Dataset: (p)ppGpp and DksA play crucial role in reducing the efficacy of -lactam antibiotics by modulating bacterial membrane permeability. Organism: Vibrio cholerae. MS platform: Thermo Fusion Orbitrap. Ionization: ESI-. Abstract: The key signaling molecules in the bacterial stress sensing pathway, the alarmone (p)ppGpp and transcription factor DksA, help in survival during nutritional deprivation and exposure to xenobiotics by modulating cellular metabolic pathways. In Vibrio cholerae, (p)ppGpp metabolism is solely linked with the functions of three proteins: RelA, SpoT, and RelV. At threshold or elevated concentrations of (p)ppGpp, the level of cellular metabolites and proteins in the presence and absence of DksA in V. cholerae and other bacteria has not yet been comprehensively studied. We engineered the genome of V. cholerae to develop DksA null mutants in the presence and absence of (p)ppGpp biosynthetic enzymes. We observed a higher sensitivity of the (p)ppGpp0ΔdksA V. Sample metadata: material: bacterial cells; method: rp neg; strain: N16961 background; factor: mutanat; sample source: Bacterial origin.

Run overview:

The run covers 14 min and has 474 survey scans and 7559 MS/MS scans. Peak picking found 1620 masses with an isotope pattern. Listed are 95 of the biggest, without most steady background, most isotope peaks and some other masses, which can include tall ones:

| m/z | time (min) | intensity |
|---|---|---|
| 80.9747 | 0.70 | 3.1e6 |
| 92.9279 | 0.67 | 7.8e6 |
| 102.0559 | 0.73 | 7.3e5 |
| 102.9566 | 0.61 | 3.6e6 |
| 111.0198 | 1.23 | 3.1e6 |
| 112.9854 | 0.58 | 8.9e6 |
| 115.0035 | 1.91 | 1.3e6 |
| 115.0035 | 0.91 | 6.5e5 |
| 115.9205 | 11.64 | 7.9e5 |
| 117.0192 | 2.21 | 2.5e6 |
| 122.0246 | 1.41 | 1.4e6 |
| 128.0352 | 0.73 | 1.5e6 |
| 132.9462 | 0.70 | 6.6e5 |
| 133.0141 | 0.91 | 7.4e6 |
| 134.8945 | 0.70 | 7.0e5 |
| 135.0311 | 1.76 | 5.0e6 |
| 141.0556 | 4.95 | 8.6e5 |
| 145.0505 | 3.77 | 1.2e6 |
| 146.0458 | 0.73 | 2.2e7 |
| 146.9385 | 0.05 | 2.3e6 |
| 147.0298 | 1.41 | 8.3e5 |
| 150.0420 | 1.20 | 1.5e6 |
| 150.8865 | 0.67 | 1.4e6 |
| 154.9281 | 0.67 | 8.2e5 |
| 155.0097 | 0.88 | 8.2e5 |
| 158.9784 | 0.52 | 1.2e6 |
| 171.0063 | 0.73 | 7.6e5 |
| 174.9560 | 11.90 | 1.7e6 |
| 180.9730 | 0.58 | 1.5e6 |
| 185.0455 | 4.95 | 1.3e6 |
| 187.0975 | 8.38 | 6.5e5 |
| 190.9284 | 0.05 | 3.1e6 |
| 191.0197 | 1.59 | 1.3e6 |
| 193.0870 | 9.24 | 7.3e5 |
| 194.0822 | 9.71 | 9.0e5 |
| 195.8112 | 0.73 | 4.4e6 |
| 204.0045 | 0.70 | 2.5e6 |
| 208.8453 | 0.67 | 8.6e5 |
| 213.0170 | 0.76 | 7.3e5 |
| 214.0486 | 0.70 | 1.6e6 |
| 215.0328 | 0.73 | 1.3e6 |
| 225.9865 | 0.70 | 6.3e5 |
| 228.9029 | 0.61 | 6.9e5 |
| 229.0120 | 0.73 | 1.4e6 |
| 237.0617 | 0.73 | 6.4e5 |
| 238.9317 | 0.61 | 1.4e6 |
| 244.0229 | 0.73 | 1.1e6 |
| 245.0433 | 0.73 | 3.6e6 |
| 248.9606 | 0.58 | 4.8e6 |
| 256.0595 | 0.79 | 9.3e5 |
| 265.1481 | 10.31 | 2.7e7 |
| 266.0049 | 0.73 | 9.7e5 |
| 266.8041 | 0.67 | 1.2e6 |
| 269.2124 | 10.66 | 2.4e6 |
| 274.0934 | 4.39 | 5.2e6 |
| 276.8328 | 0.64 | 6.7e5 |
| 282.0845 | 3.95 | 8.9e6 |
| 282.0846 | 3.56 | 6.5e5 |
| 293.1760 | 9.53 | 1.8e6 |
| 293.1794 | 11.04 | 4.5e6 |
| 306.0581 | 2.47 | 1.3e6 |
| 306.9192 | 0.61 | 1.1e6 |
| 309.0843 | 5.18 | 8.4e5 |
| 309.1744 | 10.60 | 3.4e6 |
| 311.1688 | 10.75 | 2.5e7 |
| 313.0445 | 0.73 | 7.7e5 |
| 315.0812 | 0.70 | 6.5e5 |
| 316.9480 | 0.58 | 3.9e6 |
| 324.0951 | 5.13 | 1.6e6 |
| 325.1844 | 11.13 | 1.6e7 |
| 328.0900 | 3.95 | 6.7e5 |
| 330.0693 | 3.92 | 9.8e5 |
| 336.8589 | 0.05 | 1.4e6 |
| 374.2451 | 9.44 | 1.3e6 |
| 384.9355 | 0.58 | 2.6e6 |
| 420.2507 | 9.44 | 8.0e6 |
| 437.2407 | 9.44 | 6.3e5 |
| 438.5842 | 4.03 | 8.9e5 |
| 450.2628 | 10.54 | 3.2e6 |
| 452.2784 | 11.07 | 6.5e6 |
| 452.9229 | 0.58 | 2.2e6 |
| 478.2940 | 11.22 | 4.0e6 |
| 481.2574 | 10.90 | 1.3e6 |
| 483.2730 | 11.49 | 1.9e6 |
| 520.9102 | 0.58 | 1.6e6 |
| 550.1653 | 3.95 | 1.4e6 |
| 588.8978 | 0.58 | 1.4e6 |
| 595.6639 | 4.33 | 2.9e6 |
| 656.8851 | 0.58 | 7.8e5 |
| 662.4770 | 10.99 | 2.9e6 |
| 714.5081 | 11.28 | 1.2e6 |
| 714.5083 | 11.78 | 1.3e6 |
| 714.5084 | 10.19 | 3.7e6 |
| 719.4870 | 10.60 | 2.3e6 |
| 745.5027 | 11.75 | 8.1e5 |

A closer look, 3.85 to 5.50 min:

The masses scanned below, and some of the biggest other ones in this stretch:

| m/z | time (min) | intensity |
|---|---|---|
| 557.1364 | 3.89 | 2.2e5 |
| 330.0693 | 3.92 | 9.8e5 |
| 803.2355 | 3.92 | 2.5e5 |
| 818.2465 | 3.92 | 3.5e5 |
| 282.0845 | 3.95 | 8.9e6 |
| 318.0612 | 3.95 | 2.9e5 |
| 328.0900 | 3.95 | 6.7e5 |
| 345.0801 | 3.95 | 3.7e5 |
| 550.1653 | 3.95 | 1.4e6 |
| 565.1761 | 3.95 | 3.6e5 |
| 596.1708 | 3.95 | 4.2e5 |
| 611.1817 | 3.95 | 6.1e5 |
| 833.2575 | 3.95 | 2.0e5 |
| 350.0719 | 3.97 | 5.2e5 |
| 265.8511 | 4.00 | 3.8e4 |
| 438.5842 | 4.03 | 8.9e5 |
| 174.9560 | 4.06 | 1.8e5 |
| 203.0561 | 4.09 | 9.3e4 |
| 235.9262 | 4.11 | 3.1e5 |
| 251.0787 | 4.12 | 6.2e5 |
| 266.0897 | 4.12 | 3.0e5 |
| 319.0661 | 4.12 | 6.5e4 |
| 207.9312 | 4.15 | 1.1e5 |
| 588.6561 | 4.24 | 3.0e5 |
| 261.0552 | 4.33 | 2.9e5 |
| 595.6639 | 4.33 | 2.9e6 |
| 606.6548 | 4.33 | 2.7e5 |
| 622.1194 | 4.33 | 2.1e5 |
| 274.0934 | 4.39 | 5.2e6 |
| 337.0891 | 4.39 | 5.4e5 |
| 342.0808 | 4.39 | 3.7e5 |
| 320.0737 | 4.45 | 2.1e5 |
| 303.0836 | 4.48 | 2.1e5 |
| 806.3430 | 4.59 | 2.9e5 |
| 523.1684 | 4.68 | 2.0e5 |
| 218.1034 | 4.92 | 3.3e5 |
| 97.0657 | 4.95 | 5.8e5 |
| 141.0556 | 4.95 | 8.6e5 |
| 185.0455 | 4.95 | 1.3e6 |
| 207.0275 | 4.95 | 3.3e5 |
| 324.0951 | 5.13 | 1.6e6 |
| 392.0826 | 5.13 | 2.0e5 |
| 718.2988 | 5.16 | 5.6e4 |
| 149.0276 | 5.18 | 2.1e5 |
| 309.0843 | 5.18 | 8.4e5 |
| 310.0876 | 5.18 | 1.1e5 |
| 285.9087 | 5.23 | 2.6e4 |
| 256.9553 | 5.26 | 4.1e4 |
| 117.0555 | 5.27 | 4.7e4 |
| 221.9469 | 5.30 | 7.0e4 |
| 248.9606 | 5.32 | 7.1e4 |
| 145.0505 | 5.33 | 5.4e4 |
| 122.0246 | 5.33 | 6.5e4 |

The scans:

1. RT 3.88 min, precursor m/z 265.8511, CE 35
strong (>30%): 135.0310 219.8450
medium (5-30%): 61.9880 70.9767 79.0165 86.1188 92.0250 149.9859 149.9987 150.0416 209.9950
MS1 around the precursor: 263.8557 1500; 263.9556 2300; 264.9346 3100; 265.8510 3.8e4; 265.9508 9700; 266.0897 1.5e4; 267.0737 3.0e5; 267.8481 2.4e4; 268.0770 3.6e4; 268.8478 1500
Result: Reads as inorganic or metal-containing ion. This scan alone may not settle the call. (p = 0.78)

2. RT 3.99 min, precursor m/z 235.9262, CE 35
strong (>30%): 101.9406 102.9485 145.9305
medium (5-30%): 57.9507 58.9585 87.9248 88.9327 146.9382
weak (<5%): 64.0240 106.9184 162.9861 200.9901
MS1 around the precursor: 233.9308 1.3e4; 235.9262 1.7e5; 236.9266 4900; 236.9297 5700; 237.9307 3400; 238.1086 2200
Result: Reads as inorganic or metal-containing ion. (p = 0.80)

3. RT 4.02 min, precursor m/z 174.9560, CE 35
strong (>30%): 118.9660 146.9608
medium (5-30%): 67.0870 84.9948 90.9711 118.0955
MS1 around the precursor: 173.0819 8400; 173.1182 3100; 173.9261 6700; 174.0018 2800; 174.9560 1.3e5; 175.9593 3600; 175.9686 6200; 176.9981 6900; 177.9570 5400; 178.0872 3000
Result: Reads as calcium adduct ion (CaC3H3O6-). (p = 0.89)

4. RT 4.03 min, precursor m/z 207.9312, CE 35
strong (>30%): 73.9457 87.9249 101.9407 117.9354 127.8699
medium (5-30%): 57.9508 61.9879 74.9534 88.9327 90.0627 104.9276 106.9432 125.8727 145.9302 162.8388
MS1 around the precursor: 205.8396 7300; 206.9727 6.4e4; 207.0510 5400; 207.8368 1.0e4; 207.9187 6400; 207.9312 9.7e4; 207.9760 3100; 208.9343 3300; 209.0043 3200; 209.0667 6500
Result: Reads as inorganic or metal-containing ion. (p = 0.80)

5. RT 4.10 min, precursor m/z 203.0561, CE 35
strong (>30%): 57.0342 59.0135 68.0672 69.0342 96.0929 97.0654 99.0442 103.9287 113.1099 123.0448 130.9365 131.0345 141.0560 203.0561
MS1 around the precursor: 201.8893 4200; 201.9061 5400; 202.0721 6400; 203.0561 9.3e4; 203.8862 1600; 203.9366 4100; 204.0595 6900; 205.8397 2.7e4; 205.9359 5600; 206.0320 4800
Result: Likely formula C8H12O6 ([M-H]-, ion C8H11O6-). (p = 0.95).
Ranked candidates for C8H12O6 [M-H]-: pentane-1,3,5-tricarboxylic acid, O=C(O)CCC(CCC(=O)O)C(=O)O: 0.11; none of these: 0.89
Peak assignments: 57.0342 = C3H5O- (loss of C5H6O5); 59.0135 = C2H3O2- (loss of C6H8O4); 69.0342 = C4H5O- (loss of C4H6O5); 97.0654 = C6H9O- (loss of C2H2O5); 99.0442 = C5H7O2- (loss of C3H4O4); 123.0448 = C7H7O2- (loss of CH4O4); 131.0345 = C5H7O4- (loss of C3H4O2); 141.0560 = C7H9O3- (loss of CH2O3); 203.0561 = C8H11O6- (precursor)

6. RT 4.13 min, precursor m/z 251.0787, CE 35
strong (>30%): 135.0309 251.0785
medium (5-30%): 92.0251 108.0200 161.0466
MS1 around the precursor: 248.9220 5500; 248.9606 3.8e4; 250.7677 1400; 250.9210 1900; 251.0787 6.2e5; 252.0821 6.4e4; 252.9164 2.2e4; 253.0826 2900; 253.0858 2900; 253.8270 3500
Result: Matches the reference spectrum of Deoxyinosine. Formula C10H12N4O4, ion [M-H]-, structure O=c1[nH]cnc2c1ncn2C1CC(O)C(CO)O1. No standard was run, so an isomer is possible.
Peak assignments: 92.0251 = C4H2N3- (loss of C6H9NO4); 108.0200 = C4H2N3O- (loss of C6H9NO3); 135.0309 = C5H3N4O- (loss of C5H8O3); 161.0466 = C7H5N4O- (loss of C3H6O3); 251.0785 = C10H11N4O4- (precursor)

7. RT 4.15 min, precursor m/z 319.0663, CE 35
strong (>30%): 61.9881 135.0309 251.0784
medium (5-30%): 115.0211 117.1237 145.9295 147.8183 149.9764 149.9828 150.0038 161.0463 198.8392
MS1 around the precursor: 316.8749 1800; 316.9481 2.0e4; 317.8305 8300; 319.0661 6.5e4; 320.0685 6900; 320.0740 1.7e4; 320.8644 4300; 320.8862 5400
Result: Comes out with scan 6, and together they fit one molecule, C10H12N4O4, as [M-H]- there and [M-H+HCOONa]- here. That would make the ion C11H12N4NaO6-.
Peak assignments: 135.0309 = C5H3N4O- (loss of C6H9NaO5); 150.0038 = C3H4NO6- (loss of C8H8N3Na); 251.0784 = C10H11N4O4- (loss of CHNaO2)

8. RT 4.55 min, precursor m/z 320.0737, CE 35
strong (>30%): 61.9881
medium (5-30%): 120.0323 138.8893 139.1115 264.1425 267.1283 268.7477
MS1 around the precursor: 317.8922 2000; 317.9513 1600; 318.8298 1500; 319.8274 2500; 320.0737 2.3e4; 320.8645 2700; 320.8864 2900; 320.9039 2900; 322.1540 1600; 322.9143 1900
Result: Candidate ion formulas, none certain: C10H14N3O9-, score 0.21.

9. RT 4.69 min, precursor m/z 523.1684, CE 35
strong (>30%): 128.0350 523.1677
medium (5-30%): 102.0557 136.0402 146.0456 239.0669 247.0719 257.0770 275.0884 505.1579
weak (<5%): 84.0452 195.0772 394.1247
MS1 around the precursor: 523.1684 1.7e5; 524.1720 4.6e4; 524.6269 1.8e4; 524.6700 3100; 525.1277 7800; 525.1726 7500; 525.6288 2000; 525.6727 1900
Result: Likely formula C22H28N4O11 ([M-H]-, ion C22H27N4O11-). (p = 0.93).
Ranked candidates for C22H28N4O11 [M-H]-: Nc1ccc(C(=O)NC(CCC(=O)NC(CCC(=O)NC(CCC(=O)O)C(=O)O)C(=O)O)C(=O)O)cc1: 0.49; Nc1ccc(C(=O)NC(CCC(=O)O)C(=O)NC(CCC(=O)O)C(=O)NC(CCC(=O)O)C(=O)O)cc1: 0.03; none of these: 0.48
Peak assignments: 102.0557 = C4H8NO2-; 128.0350 = C5H6NO3-; 136.0402 = C7H6NO2-; 146.0456 = C5H8NO4-; 239.0669 = C10H11N2O5-; 247.0719 = C12H11N2O4-; 257.0770 = C10H13N2O6-; 275.0884 = C10H15N2O7-; 394.1247 = C17H20N3O8- (loss of C5H7NO3); 505.1579 = C22H25N4O10- (loss of H2O); 523.1677 = C22H27N4O11- (precursor)

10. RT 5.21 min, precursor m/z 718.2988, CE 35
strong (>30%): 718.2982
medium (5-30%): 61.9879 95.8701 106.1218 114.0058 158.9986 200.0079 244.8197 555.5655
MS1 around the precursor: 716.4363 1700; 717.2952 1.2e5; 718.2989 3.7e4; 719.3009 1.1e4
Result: Composition C29H45N6O15-; not identified further. What was isolated is the M+1 isotope of that ion.

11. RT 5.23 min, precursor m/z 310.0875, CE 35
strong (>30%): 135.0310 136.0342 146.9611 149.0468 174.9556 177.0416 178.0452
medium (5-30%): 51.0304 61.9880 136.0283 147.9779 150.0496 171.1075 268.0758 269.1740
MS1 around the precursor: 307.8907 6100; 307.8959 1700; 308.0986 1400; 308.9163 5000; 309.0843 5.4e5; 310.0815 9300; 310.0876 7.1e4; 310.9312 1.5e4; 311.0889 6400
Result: Composition C12H13N4O6-; not identified further. What was isolated is the M+1 isotope of that ion.

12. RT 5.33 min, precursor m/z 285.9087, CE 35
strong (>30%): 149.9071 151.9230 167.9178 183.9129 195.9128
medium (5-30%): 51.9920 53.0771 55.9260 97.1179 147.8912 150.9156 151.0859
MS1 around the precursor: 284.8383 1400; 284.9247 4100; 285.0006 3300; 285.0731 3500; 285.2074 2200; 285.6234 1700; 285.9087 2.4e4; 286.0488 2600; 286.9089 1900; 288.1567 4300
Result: Reads as inorganic or metal-containing ion. (p = 0.80)

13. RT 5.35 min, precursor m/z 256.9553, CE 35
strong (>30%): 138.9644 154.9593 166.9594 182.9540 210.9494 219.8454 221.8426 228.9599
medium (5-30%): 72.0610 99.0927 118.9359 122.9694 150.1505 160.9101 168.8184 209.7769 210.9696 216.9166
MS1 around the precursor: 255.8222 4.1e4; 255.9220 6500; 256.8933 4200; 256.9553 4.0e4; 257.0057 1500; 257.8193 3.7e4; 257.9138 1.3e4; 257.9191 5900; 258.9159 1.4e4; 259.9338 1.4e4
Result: Reads as inorganic or metal-containing ion. (p = 0.80)

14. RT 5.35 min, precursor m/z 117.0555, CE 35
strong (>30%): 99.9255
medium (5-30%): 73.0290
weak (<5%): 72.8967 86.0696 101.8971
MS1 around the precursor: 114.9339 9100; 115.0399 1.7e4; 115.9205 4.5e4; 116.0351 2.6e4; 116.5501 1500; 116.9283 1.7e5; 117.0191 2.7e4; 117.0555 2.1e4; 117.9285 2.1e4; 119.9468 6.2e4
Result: Composition C5H9O3-; not identified further. This scan alone may not settle the call. Some main peaks are unassigned, so the spectrum may be mixed. The spectrum may be mixed.

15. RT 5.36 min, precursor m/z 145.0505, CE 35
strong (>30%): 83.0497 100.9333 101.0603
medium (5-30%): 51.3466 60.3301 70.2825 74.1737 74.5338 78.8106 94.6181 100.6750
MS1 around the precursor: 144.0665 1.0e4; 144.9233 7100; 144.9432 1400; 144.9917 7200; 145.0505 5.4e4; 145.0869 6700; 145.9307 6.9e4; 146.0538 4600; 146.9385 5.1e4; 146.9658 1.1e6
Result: Composition C6H9O4-; not identified further. Some main peaks are unassigned, so the spectrum may be mixed.

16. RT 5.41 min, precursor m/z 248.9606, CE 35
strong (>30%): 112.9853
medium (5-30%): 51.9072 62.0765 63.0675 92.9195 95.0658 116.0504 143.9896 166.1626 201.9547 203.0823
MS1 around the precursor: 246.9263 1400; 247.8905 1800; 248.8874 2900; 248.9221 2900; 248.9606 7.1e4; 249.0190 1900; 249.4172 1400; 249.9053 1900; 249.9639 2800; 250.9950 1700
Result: Reads as inorganic or metal-containing ion. This scan alone may not settle the call. (p = 0.78)

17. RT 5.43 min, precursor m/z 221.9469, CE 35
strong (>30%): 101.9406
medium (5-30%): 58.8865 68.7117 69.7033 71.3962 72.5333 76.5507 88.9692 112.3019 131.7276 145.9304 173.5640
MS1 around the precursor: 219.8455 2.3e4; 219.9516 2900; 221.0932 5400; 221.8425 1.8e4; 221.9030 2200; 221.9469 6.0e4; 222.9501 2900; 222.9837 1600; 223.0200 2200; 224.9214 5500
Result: Reads as inorganic or metal-containing ion. (p = 0.80)

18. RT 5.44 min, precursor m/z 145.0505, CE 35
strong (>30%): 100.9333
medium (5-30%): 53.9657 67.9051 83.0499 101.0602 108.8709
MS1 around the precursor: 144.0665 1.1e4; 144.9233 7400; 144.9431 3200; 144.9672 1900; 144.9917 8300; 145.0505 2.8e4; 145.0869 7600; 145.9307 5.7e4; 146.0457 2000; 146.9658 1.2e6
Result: Composition C6H9O4-; not identified further. Some main peaks are unassigned, so the spectrum may be mixed. The spectrum may be mixed.

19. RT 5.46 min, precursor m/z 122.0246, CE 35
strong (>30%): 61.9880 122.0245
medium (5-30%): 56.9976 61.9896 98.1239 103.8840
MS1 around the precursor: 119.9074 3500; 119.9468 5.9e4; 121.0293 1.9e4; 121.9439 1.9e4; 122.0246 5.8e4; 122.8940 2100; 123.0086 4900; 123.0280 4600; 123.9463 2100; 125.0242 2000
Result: Tentative composition C6H4NO2-. This scan alone may not settle the call. Some main peaks are unassigned, so the spectrum may be mixed.

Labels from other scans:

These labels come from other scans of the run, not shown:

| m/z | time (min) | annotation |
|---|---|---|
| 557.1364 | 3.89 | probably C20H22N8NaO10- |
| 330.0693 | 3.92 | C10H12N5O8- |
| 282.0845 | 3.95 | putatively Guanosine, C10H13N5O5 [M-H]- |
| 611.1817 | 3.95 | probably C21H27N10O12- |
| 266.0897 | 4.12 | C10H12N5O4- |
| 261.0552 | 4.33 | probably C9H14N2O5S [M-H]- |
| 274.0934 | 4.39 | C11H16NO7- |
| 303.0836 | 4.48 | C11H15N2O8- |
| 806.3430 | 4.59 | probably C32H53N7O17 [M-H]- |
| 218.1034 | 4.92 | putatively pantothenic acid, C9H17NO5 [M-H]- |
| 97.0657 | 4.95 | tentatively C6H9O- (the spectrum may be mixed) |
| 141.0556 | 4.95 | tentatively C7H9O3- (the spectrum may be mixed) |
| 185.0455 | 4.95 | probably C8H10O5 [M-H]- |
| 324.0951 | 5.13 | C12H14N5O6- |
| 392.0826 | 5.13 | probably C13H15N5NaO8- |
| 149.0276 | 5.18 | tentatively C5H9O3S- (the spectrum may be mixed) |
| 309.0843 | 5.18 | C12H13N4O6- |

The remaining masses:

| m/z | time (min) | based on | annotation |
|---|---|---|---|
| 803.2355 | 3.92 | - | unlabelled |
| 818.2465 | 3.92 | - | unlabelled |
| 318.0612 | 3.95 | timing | probably [M+Cl]- of the molecule that gives 282.0845 (putatively Guanosine) |
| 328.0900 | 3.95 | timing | probably [M+HCOO]- of the molecule that gives 282.0845 (putatively Guanosine) |
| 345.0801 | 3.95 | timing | probably [M+NO3]- of the molecule that gives 282.0845 (putatively Guanosine) |
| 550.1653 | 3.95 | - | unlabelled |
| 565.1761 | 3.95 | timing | probably [2M-H]- of the molecule that gives 282.0845 (putatively Guanosine) |
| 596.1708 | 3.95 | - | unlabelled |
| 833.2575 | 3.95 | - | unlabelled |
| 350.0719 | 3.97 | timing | probably [M-H+HCOONa]- of the molecule that gives 282.0845 (putatively Guanosine) |
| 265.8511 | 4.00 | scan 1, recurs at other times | probably an inorganic or metal-containing ion (perhaps background, or a peak's tail) |
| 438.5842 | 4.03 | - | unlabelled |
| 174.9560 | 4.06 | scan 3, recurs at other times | probably a calcium adduct ion (perhaps background, or a peak's tail) |
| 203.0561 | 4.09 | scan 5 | probably C8H12O6 [M-H]- |
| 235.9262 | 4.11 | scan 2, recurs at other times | probably an inorganic or metal-containing ion (perhaps background, or a peak's tail) |
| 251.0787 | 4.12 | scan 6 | putatively Deoxyinosine, C10H12N4O4 [M-H]- |
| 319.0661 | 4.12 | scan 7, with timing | probably [M-H+HCOONa]- of the molecule that gives 251.0787 (putatively Deoxyinosine) |
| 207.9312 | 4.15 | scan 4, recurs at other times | probably an inorganic or metal-containing ion (perhaps background, or a peak's tail) |
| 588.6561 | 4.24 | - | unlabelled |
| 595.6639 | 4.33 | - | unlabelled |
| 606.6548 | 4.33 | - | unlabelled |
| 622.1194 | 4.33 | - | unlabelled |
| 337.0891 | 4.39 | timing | probably [M+NO3]- of the molecule that gives 274.0934 (C11H17NO7) |
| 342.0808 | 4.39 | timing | probably [M-H+HCOONa]- of the molecule that gives 274.0934 (C11H17NO7) |
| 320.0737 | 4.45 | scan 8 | unlabelled |
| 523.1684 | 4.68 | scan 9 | probably C22H28N4O11 [M-H]- |
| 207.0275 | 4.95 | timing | probably [M+Na-2H]- of the molecule that gives 185.0455 (C8H10O5) |
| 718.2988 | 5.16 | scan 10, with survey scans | probably an isotope peak of 717.2952 |
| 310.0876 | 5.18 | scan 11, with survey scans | probably an isotope peak of 309.0843 |
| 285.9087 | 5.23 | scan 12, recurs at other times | probably an inorganic or metal-containing ion (perhaps background, or a peak's tail) |
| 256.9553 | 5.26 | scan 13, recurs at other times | probably an inorganic or metal-containing ion (perhaps background, or a peak's tail) |
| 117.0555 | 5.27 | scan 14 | probably C5H9O3- (the spectrum may be mixed) |
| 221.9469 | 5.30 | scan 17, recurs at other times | probably an inorganic or metal-containing ion (perhaps background, or a peak's tail) |
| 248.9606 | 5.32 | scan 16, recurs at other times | probably an inorganic or metal-containing ion (perhaps background, or a peak's tail) |
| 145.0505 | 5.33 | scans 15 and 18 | probably C6H9O4- (the spectrum may be mixed) |
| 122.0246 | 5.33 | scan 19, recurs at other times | tentatively C6H4NO2- (the spectrum may be mixed) (perhaps background, or a peak's tail) |

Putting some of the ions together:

- At 3.95 min, 6 masses probably come from one molecule, putatively Guanosine (C10H13N5O5): 282.0845 [M-H]-, 328.0900 [M+HCOO]-, 318.0612 [M+Cl]-, 345.0801 [M+NO3]-, 350.0719 [M-H+HCOONa]- and 565.1761 [2M-H]-.
- At 4.12 min, 2 masses probably come from one molecule, putatively Deoxyinosine (C10H12N4O4): 251.0787 [M-H]- and 319.0661 [M-H+HCOONa]-.
- At 4.39 min, 3 masses probably come from one molecule, C11H17NO7: 274.0934 [M-H]-, 337.0891 [M+NO3]- and 342.0808 [M-H+HCOONa]-.
- At 4.95 min, 2 masses probably come from one molecule, C8H10O5: 185.0455 [M-H]- and 207.0275 [M+Na-2H]-.